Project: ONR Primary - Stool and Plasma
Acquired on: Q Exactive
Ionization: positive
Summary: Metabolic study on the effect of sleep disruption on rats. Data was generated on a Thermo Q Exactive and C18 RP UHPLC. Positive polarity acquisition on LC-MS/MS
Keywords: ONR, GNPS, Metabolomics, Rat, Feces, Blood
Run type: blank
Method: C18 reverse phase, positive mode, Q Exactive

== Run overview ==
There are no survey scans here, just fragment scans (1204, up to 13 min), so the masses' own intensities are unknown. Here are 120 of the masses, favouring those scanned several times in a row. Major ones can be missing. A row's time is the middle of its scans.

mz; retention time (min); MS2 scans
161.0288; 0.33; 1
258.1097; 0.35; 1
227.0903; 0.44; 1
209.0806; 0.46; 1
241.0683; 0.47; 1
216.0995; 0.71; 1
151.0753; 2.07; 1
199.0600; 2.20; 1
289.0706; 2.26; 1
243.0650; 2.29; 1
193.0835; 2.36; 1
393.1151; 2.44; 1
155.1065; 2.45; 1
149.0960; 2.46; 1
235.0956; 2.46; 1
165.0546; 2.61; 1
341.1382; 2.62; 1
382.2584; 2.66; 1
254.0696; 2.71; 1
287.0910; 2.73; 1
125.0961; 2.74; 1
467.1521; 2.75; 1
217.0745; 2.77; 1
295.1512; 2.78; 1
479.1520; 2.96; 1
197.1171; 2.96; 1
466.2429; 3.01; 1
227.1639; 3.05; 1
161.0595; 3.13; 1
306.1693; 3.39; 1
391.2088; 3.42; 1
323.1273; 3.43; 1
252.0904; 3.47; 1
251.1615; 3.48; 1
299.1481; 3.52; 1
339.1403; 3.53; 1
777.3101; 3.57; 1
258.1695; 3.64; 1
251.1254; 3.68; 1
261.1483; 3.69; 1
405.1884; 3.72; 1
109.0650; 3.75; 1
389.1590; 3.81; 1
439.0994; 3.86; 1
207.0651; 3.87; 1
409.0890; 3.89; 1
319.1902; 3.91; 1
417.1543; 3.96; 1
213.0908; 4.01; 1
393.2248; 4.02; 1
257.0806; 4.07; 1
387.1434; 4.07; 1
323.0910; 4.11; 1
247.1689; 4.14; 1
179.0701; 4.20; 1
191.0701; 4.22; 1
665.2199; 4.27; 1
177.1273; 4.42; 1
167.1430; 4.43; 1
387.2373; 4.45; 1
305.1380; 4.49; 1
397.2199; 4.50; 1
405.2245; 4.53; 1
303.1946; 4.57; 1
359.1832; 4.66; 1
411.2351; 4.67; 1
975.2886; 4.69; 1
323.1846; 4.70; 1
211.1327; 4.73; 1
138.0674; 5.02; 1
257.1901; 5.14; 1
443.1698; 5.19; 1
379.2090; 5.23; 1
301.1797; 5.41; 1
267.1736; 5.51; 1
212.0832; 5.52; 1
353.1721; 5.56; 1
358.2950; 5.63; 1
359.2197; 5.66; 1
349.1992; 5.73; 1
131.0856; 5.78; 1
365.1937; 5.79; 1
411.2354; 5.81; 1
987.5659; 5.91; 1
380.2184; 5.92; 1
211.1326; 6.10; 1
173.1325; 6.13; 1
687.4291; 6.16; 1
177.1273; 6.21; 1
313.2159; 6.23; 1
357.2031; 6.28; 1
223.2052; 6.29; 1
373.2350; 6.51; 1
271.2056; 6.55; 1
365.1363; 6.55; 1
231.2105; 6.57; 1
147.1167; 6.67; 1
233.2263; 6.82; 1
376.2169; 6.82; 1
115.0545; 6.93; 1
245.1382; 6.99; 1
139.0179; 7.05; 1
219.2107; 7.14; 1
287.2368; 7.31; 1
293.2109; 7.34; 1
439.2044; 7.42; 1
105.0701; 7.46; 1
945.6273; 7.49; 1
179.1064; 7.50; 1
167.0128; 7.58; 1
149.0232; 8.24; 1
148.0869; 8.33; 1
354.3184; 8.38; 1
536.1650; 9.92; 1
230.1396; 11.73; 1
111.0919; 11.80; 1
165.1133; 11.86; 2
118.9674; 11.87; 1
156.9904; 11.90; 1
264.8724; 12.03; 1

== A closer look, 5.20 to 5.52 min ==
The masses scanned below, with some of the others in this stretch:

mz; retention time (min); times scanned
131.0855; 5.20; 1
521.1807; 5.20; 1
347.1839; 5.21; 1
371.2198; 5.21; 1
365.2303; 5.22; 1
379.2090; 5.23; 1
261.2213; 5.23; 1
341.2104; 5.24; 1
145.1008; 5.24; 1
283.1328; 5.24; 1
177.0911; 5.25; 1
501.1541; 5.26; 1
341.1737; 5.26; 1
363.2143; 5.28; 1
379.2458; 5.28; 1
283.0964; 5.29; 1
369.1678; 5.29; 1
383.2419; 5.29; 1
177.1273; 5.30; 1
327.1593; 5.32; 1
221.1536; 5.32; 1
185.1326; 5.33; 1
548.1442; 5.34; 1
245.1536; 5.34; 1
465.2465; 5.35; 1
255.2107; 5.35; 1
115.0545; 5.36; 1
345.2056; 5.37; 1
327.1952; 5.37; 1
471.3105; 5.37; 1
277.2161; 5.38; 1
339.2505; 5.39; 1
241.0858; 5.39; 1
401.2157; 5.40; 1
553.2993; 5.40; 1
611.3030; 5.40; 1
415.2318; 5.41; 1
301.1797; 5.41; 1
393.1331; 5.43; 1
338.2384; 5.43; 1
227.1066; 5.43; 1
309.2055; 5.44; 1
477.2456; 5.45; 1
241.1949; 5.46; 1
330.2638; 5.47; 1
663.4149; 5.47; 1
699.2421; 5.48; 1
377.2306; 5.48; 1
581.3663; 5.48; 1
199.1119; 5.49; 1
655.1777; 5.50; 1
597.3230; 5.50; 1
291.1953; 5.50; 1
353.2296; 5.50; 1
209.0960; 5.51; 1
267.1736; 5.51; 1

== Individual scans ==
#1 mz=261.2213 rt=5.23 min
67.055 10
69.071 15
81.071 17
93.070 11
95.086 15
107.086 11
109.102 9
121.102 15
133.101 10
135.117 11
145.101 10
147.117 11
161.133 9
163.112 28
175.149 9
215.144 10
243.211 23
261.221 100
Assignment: Composition C18H29O+; not identified further. Confidence 1.00.
Fragment ions:
  67.055: C5H7+
  69.071: C5H9+
  81.071: C6H9+
  93.070: C7H9+
  95.086: C7H11+
  107.086: C8H11+
  109.102: C8H13+
  121.102: C9H13+
  133.101: C10H13+
  135.117: C10H15+
  145.101: C11H13+
  147.117: C11H15+
  161.133: C12H17+
  163.112: C11H15O+ (loss of C7H14)
  175.149: C13H19+ (loss of C5H10O)
  243.211: C18H27+ (loss of H2O)
  261.221: C18H29O+ (precursor)

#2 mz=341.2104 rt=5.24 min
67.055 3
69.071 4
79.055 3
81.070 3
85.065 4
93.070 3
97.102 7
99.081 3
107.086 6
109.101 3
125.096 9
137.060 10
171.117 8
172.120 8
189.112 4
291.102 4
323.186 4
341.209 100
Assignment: Low-mass fragments fit 171.117 C13H15+, 125.096 C8H13O+, 109.101 C8H13+, 107.086 C8H11+, 99.081 C6H11O+, 97.102 C7H13+, 93.070 C7H9+, 85.065 C5H9O+, 81.070 C6H9+, 69.071 C5H9+, 67.055 C5H7+. Formula candidates: C22H29O3+, score 0.47.

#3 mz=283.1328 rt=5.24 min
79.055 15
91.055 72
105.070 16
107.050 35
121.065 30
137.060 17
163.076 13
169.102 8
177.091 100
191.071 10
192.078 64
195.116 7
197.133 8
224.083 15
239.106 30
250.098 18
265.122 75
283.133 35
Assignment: Composition C18H19O3+; not identified further. Confidence 0.99.
Fragment ions:
  79.055: C6H7+
  91.055: C7H7+
  105.070: C8H9+
  107.050: C7H7O+
  121.065: C8H9O+
  137.060: C8H9O2+
  163.076: C10H11O2+
  169.102: C13H13+
  177.091: C11H13O2+
  191.071: C11H11O3+ (loss of C7H8)
  192.078: C11H12O3+•
  197.133: C15H17+ (loss of C3H2O3)
  224.083: C15H12O2+•
  239.106: C16H15O2+ (loss of C2H4O)
  265.122: C18H17O2+ (loss of H2O)
  283.133: C18H19O3+ (precursor)

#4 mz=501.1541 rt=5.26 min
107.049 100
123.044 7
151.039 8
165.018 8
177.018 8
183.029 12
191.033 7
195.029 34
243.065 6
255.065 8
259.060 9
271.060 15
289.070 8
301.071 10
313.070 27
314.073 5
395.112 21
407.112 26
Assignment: Ion C29H25O8+, likely [M+H]+ of C29H24O8; structure open. Confidence 0.97.
Possible structures for C29H24O8 [M+H]+ (probability):
  0.13 gericudranin D, O=C1c2c(O)c(Cc3ccc(O)cc3)c(O)c(Cc3ccc(O)cc3)c2OC(c2ccc(O)cc2)C1O
  0.87 other
Fragment ions:
  107.049: C7H7O+
  123.044: C7H7O2+
  151.039: C8H7O3+
  165.018: C8H5O4+
  177.018: C9H5O4+
  183.029: C8H7O5+
  195.029: C9H7O5+
  243.065: C14H11O4+
  255.065: C15H11O4+
  259.060: C14H11O5+
  271.060: C15H11O5+
  301.071: C16H13O6+
  313.070: C17H13O6+

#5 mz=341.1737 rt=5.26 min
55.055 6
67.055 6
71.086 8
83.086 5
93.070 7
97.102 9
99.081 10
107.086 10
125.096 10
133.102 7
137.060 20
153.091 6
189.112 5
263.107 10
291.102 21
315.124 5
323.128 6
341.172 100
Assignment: Tentative composition C19H26NaO4+. This scan alone may not settle the call. Confidence 0.67.
Fragment ions:
  55.055: C4H7+
  67.055: C5H7+
  71.086: C5H11+
  83.086: C6H11+
  93.070: C7H9+
  97.102: C7H13+
  99.081: C6H11O+
  107.086: C8H11+
  125.096: C8H13O+
  133.102: C10H13+
  137.060: C8H9O2+
  153.091: C9H13O2+
  189.112: C9H17O4+
  341.172: C19H26NaO4+ (precursor)

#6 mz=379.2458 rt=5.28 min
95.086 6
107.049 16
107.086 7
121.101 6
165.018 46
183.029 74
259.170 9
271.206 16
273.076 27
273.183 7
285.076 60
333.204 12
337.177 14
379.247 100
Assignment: Mass differences fit C2H6O to 333.204. Low-mass fragments fit 165.018 C8H5O4+, 121.101 C9H13+, 107.086 C8H11+, 107.049 C7H7O+, 95.086 C7H11+.

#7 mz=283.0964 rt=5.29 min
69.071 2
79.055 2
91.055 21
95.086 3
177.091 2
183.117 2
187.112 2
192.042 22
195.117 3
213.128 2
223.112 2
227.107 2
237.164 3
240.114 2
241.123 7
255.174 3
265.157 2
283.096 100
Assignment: Ion C17H15O4+, likely [M+H]+ of C17H14O4; structure open. Confidence 0.95.
Possible structures for C17H14O4 [M+H]+ (probability):
  0.10 5,8-Dihydroxy-2-(2-phenylethyl)chromone, O=c1cc(CCc2ccccc2)oc2c(O)ccc(O)c12
  0.04 6,8-dihydroxy-2-(2-phenylethyl)chromen-4-one, O=c1cc(CCc2ccccc2)oc2c(O)cc(O)cc12
  0.86 other
Fragment ions:
  69.071: C5H9+
  79.055: C6H7+
  91.055: C7H7+
  183.117: C14H15+ (loss of C3O4)
  192.042: C10H8O4+•
  195.117: C15H15+ (loss of C2O4)
  227.107: C15H15O2+ (loss of C2O2)
  283.096: C17H15O4+ (precursor)

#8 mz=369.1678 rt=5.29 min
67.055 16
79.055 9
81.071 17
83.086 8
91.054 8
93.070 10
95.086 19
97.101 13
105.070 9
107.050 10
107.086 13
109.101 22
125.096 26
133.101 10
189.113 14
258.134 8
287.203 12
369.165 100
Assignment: Low-mass fragments fit 133.101 C10H13+, 125.096 C8H13O+, 109.101 C8H13+, 107.086 C8H11+, 107.050 C7H7O+, 105.070 C8H9+, 97.101 C7H13+, 95.086 C7H11+, 93.070 C7H9+, 91.054 C7H7+, 81.071 C6H9+. Possible markers: 91.054 (benzyl or tropylium). Formula candidates: C15H30O8P+, score 0.23. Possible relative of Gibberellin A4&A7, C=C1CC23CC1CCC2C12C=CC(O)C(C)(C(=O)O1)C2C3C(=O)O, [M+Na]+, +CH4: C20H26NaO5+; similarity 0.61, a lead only.

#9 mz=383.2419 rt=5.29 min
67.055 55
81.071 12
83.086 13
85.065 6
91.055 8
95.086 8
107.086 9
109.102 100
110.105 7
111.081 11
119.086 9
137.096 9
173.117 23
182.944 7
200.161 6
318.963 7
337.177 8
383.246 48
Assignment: Formula candidates: C21H35O6+, score 0.56. Assuming C21H35O6+: fragments: 173.117 C9H17O3+, 137.096 C9H13O+, 119.086 C9H11+, 111.081 C7H11O+, 109.102 C8H13+, 107.086 C8H11+, 95.086 C7H11+, 91.055 C7H7+, 85.065 C5H9O+, 83.086 C6H11+, 81.071 C6H9+, 67.055 C5H7+.

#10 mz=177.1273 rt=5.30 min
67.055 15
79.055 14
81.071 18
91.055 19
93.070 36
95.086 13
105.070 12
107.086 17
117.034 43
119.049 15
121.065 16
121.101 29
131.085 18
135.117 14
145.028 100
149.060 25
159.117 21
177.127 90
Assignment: Composition C12H17O+; not identified further. Confidence 1.00.
Fragment ions:
  67.055: C5H7+
  79.055: C6H7+ (loss of C6H10O)
  81.071: C6H9+ (loss of C6H8O)
  91.055: C7H7+ (loss of C5H10O)
  93.070: C7H9+ (loss of C5H8O)
  95.086: C7H11+ (loss of C5H6O)
  105.070: C8H9+ (loss of C4H8O)
  107.086: C8H11+ (loss of C4H6O)
  119.049: C8H7O+ (loss of C4H10)
  121.065: C8H9O+ (loss of C4H8)
  121.101: C9H13+ (loss of C3H4O)
  131.085: C10H11+ (loss of C2H6O)
  135.117: C10H15+ (loss of C2H2O)
  159.117: C12H15+ (loss of H2O)
  177.127: C12H17O+ (precursor)

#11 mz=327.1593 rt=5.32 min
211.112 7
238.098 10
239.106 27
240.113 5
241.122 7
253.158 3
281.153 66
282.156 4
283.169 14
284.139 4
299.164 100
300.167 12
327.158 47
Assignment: Composition C20H23O4+; not identified further.

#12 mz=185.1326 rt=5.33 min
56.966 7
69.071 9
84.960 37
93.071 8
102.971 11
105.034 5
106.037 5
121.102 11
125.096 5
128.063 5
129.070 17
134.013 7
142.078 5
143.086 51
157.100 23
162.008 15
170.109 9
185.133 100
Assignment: Tentative composition C14H17+. Confidence 0.85.
Fragment ions:
  69.071: C5H9+
  93.071: C7H9+ (loss of C7H8)
  121.102: C9H13+ (loss of C5H4)
  129.070: C10H9+ (loss of C4H8)
  142.078: C11H10+•
  143.086: C11H11+ (loss of C3H6)
  170.109: C13H14+•
  185.133: C14H17+ (precursor)

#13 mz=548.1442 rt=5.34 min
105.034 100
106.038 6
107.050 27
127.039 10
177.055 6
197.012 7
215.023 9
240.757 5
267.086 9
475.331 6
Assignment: Low-mass fragments fit 127.039 C6H7O3+, 107.050 C7H7O+.

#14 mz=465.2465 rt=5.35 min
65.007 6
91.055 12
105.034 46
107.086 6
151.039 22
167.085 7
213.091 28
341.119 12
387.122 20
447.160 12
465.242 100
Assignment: Low-mass fragments fit 107.086 C8H11+, 91.055 C7H7+. Possible markers: 91.055 (benzyl or tropylium). Formula candidates: C25H37O8+, score 0.08.

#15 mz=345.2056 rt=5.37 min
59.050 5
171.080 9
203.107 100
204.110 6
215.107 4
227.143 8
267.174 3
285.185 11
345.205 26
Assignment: Ion C21H29O4+, likely [M+H]+ of C21H28O4; structure open. Confidence 0.98. Likely class: Prenol lipids.
Possible structures for C21H28O4 [M+H]+ (probability):
  0.38 Methyl 15-hydroxy-7-oxodehydroabietate, COC(=O)C1(C)CCCC2(C)c3ccc(C(C)(C)O)cc3C(=O)CC12
  0.27 COC(=O)C1(C)CCCC2(C)c3cc(OC)c(C(C)=O)cc3CCC12
  0.05 COC(=O)C1(C)CCCC2(C)c3cc(O)c(C(C)C)cc3C(=O)CC12
  0.30 other
Fragment ions:
  59.050: C3H7O+
  171.080: C12H11O+
  203.107: C13H15O2+
  227.143: C16H19O+
  285.185: C19H25O2+ (loss of C2H4O2)
  345.205: C21H29O4+ (precursor)

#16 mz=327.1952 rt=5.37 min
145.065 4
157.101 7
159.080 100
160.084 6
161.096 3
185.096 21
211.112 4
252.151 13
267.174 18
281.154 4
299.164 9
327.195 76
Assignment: Composition C21H27O3+; not identified further. Confidence 1.00.
Fragment ions:
  157.101: C12H13+
  159.080: C11H11O+
  185.096: C13H13O+
  211.112: C15H15O+
  252.151: C18H20O+•
  267.174: C19H23O+ (loss of C2H4O2)
  299.164: C19H23O3+ (loss of C2H4)
  327.195: C21H27O3+ (precursor)

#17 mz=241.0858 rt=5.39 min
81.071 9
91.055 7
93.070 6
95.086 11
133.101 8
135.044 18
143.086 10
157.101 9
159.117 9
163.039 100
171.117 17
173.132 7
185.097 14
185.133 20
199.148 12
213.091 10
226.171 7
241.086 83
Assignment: Composition C15H13O3+; not identified further. May be an in-source fragment. Confidence 0.99.
Fragment ions:
  91.055: C7H7+
  93.070: C7H9+
  135.044: C8H7O2+
  143.086: C11H11+ (loss of C4H2O3)
  163.039: C9H7O3+ (loss of C6H6)
  185.097: C13H13O+ (loss of C2O2)
  213.091: C14H13O2+ (loss of CO)
  241.086: C15H13O3+ (precursor)

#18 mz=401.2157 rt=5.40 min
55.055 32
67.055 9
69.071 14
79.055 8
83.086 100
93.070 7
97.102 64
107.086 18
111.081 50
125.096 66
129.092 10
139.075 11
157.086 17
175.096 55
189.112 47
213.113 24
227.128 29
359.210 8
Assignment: Formula candidates: C20H33O8+, score 0.56. If right, neutral C20H32O8, [M+H]+. Assuming C20H33O8+: peaks explained: 227.128 C12H19O4+, 213.113 C11H17O4+, 189.112 C9H17O4+, 175.096 C8H15O4+, 157.086 C8H13O3+, 139.075 C8H11O2+, 129.092 C7H13O2+, 125.096 C8H13O+, 111.081 C7H11O+, 107.086 C8H11+, 97.102 C7H13+, 93.070 C7H9+, 83.086 C6H11+, 79.055 C6H7+, 69.071 C5H9+, 67.055 C5H7+, 55.055 C4H7+.

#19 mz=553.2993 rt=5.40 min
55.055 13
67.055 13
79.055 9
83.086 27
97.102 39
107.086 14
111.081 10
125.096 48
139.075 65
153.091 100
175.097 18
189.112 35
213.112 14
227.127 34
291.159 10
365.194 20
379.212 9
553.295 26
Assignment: Low-mass fragments fit 125.096 C8H13O+, 111.081 C7H11O+, 107.086 C8H11+, 97.102 C7H13+, 83.086 C6H11+, 79.055 C6H7+.

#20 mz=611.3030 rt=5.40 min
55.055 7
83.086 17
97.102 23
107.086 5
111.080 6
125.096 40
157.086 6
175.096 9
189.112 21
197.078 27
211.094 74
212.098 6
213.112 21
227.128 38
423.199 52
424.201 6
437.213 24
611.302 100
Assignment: Tentative composition C29H48NaO12+.
Fragment ions:
  55.055: C4H7+
  83.086: C6H11+
  97.102: C7H13+
  107.086: C8H11+
  111.080: C7H11O+
  125.096: C8H13O+
  157.086: C8H13O3+
  175.096: C8H15O4+
  189.112: C9H17O4+
  197.078: C8H14NaO4+
  211.094: C9H16NaO4+
  227.128: C12H19O4+
  611.302: C29H48NaO12+ (precursor)

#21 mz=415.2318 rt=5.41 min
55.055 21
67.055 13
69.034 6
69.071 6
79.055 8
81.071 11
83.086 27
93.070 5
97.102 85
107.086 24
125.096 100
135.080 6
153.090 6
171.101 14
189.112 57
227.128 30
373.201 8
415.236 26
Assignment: Composition C21H35O8+; not identified further. Confidence 0.94.
Fragment ions:
  55.055: C4H7+
  67.055: C5H7+
  69.034: C4H5O+
  69.071: C5H9+
  79.055: C6H7+
  81.071: C6H9+
  83.086: C6H11+
  93.070: C7H9+
  97.102: C7H13+
  107.086: C8H11+
  125.096: C8H13O+
  135.080: C9H11O+
  171.101: C9H15O3+
  189.112: C9H17O4+
  227.128: C12H19O4+
  415.236: C21H35O8+ (precursor)

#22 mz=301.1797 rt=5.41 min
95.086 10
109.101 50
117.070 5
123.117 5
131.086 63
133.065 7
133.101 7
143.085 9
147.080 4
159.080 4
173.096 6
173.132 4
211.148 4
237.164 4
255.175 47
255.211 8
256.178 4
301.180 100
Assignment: Composition C19H25O3+; not identified further. Confidence 1.00.
Fragment ions:
  95.086: C7H11+
  109.101: C8H13+
  117.070: C9H9+
  123.117: C9H15+
  131.086: C10H11+
  133.065: C9H9O+
  133.101: C10H13+
  143.085: C11H11+
  147.080: C10H11O+
  159.080: C11H11O+
  173.096: C12H13O+
  173.132: C13H17+
  211.148: C16H19+ (loss of C3H6O3)
  237.164: C18H21+ (loss of CH2O2 + H2O)
  255.175: C18H23O+ (loss of CH2O2)
  301.180: C19H25O3+ (precursor)

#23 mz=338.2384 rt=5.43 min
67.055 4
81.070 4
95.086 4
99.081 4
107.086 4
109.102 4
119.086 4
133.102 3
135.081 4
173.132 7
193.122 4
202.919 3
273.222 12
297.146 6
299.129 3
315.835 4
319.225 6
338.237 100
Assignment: Low-mass fragments fit 135.081 C9H11O+, 133.102 C10H13+, 119.086 C9H11+, 109.102 C8H13+, 107.086 C8H11+, 99.081 C6H11O+, 95.086 C7H11+, 81.070 C6H9+.

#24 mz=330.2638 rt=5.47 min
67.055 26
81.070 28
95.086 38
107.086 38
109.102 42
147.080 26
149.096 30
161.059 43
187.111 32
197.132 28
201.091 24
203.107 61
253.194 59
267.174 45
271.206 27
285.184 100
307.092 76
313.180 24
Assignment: Tentative composition C18H36NO4+.

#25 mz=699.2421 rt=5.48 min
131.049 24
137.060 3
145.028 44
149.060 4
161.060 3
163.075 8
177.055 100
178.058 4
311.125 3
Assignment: Tentative composition C39H39O12+. Confidence 0.66.
Fragment ions:
  131.049: C9H7O+
  145.028: C9H5O2+
  149.060: C9H9O2+
  163.075: C10H11O2+
  177.055: C10H9O3+

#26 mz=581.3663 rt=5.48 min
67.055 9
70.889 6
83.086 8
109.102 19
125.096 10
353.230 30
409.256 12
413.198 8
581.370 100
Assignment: Low-mass fragments fit 125.096 C8H13O+, 109.102 C8H13+, 83.086 C6H11+.

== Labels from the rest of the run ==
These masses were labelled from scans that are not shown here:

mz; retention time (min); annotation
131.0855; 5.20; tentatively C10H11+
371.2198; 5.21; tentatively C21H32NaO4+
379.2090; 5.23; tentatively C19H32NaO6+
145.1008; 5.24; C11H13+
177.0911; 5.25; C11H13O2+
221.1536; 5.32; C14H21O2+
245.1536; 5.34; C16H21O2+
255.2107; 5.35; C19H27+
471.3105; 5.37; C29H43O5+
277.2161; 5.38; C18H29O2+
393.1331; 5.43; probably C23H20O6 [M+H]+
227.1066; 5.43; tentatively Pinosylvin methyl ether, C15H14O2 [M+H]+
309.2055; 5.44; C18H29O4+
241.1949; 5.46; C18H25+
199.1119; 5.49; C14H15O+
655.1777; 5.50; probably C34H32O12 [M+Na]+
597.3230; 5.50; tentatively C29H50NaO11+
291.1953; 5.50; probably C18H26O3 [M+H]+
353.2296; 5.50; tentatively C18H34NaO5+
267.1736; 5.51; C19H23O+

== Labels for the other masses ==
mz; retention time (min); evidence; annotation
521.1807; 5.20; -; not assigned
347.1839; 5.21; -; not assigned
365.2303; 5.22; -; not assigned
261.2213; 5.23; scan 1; C18H29O+
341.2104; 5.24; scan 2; not assigned
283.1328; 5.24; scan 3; C18H19O3+
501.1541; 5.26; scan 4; probably C29H24O8 [M+H]+
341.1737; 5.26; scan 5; tentatively C19H26NaO4+
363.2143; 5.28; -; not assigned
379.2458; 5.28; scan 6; not assigned
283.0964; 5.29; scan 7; probably C17H14O4 [M+H]+
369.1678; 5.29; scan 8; not assigned
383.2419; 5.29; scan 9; not assigned
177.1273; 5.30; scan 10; C12H17O+
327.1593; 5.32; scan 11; probably C20H23O4+
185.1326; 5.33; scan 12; tentatively C14H17+
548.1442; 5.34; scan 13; not assigned
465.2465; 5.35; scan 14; not assigned
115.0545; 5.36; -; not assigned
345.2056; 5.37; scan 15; probably C21H28O4 [M+H]+
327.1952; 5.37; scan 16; C21H27O3+
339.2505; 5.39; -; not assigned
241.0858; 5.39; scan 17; C15H13O3+
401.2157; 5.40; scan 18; not assigned
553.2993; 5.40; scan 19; not assigned
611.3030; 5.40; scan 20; tentatively C29H48NaO12+
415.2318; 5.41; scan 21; C21H35O8+
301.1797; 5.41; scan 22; C19H25O3+
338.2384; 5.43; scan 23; not assigned
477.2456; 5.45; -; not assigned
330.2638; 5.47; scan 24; tentatively C18H36NO4+
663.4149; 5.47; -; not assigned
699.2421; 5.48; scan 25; tentatively C39H39O12+
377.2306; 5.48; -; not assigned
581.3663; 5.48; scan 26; not assigned
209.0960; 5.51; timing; probably [M+H-H2O]+ of the molecule that gives 227.1066 (tentatively Pinosylvin methyl ether)

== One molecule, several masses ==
- At 5.43 min, 2 masses probably come from one molecule, tentatively Pinosylvin methyl ether (C15H14O2): 227.1066 [M+H]+ and 209.0960 [M+H-H2O]+.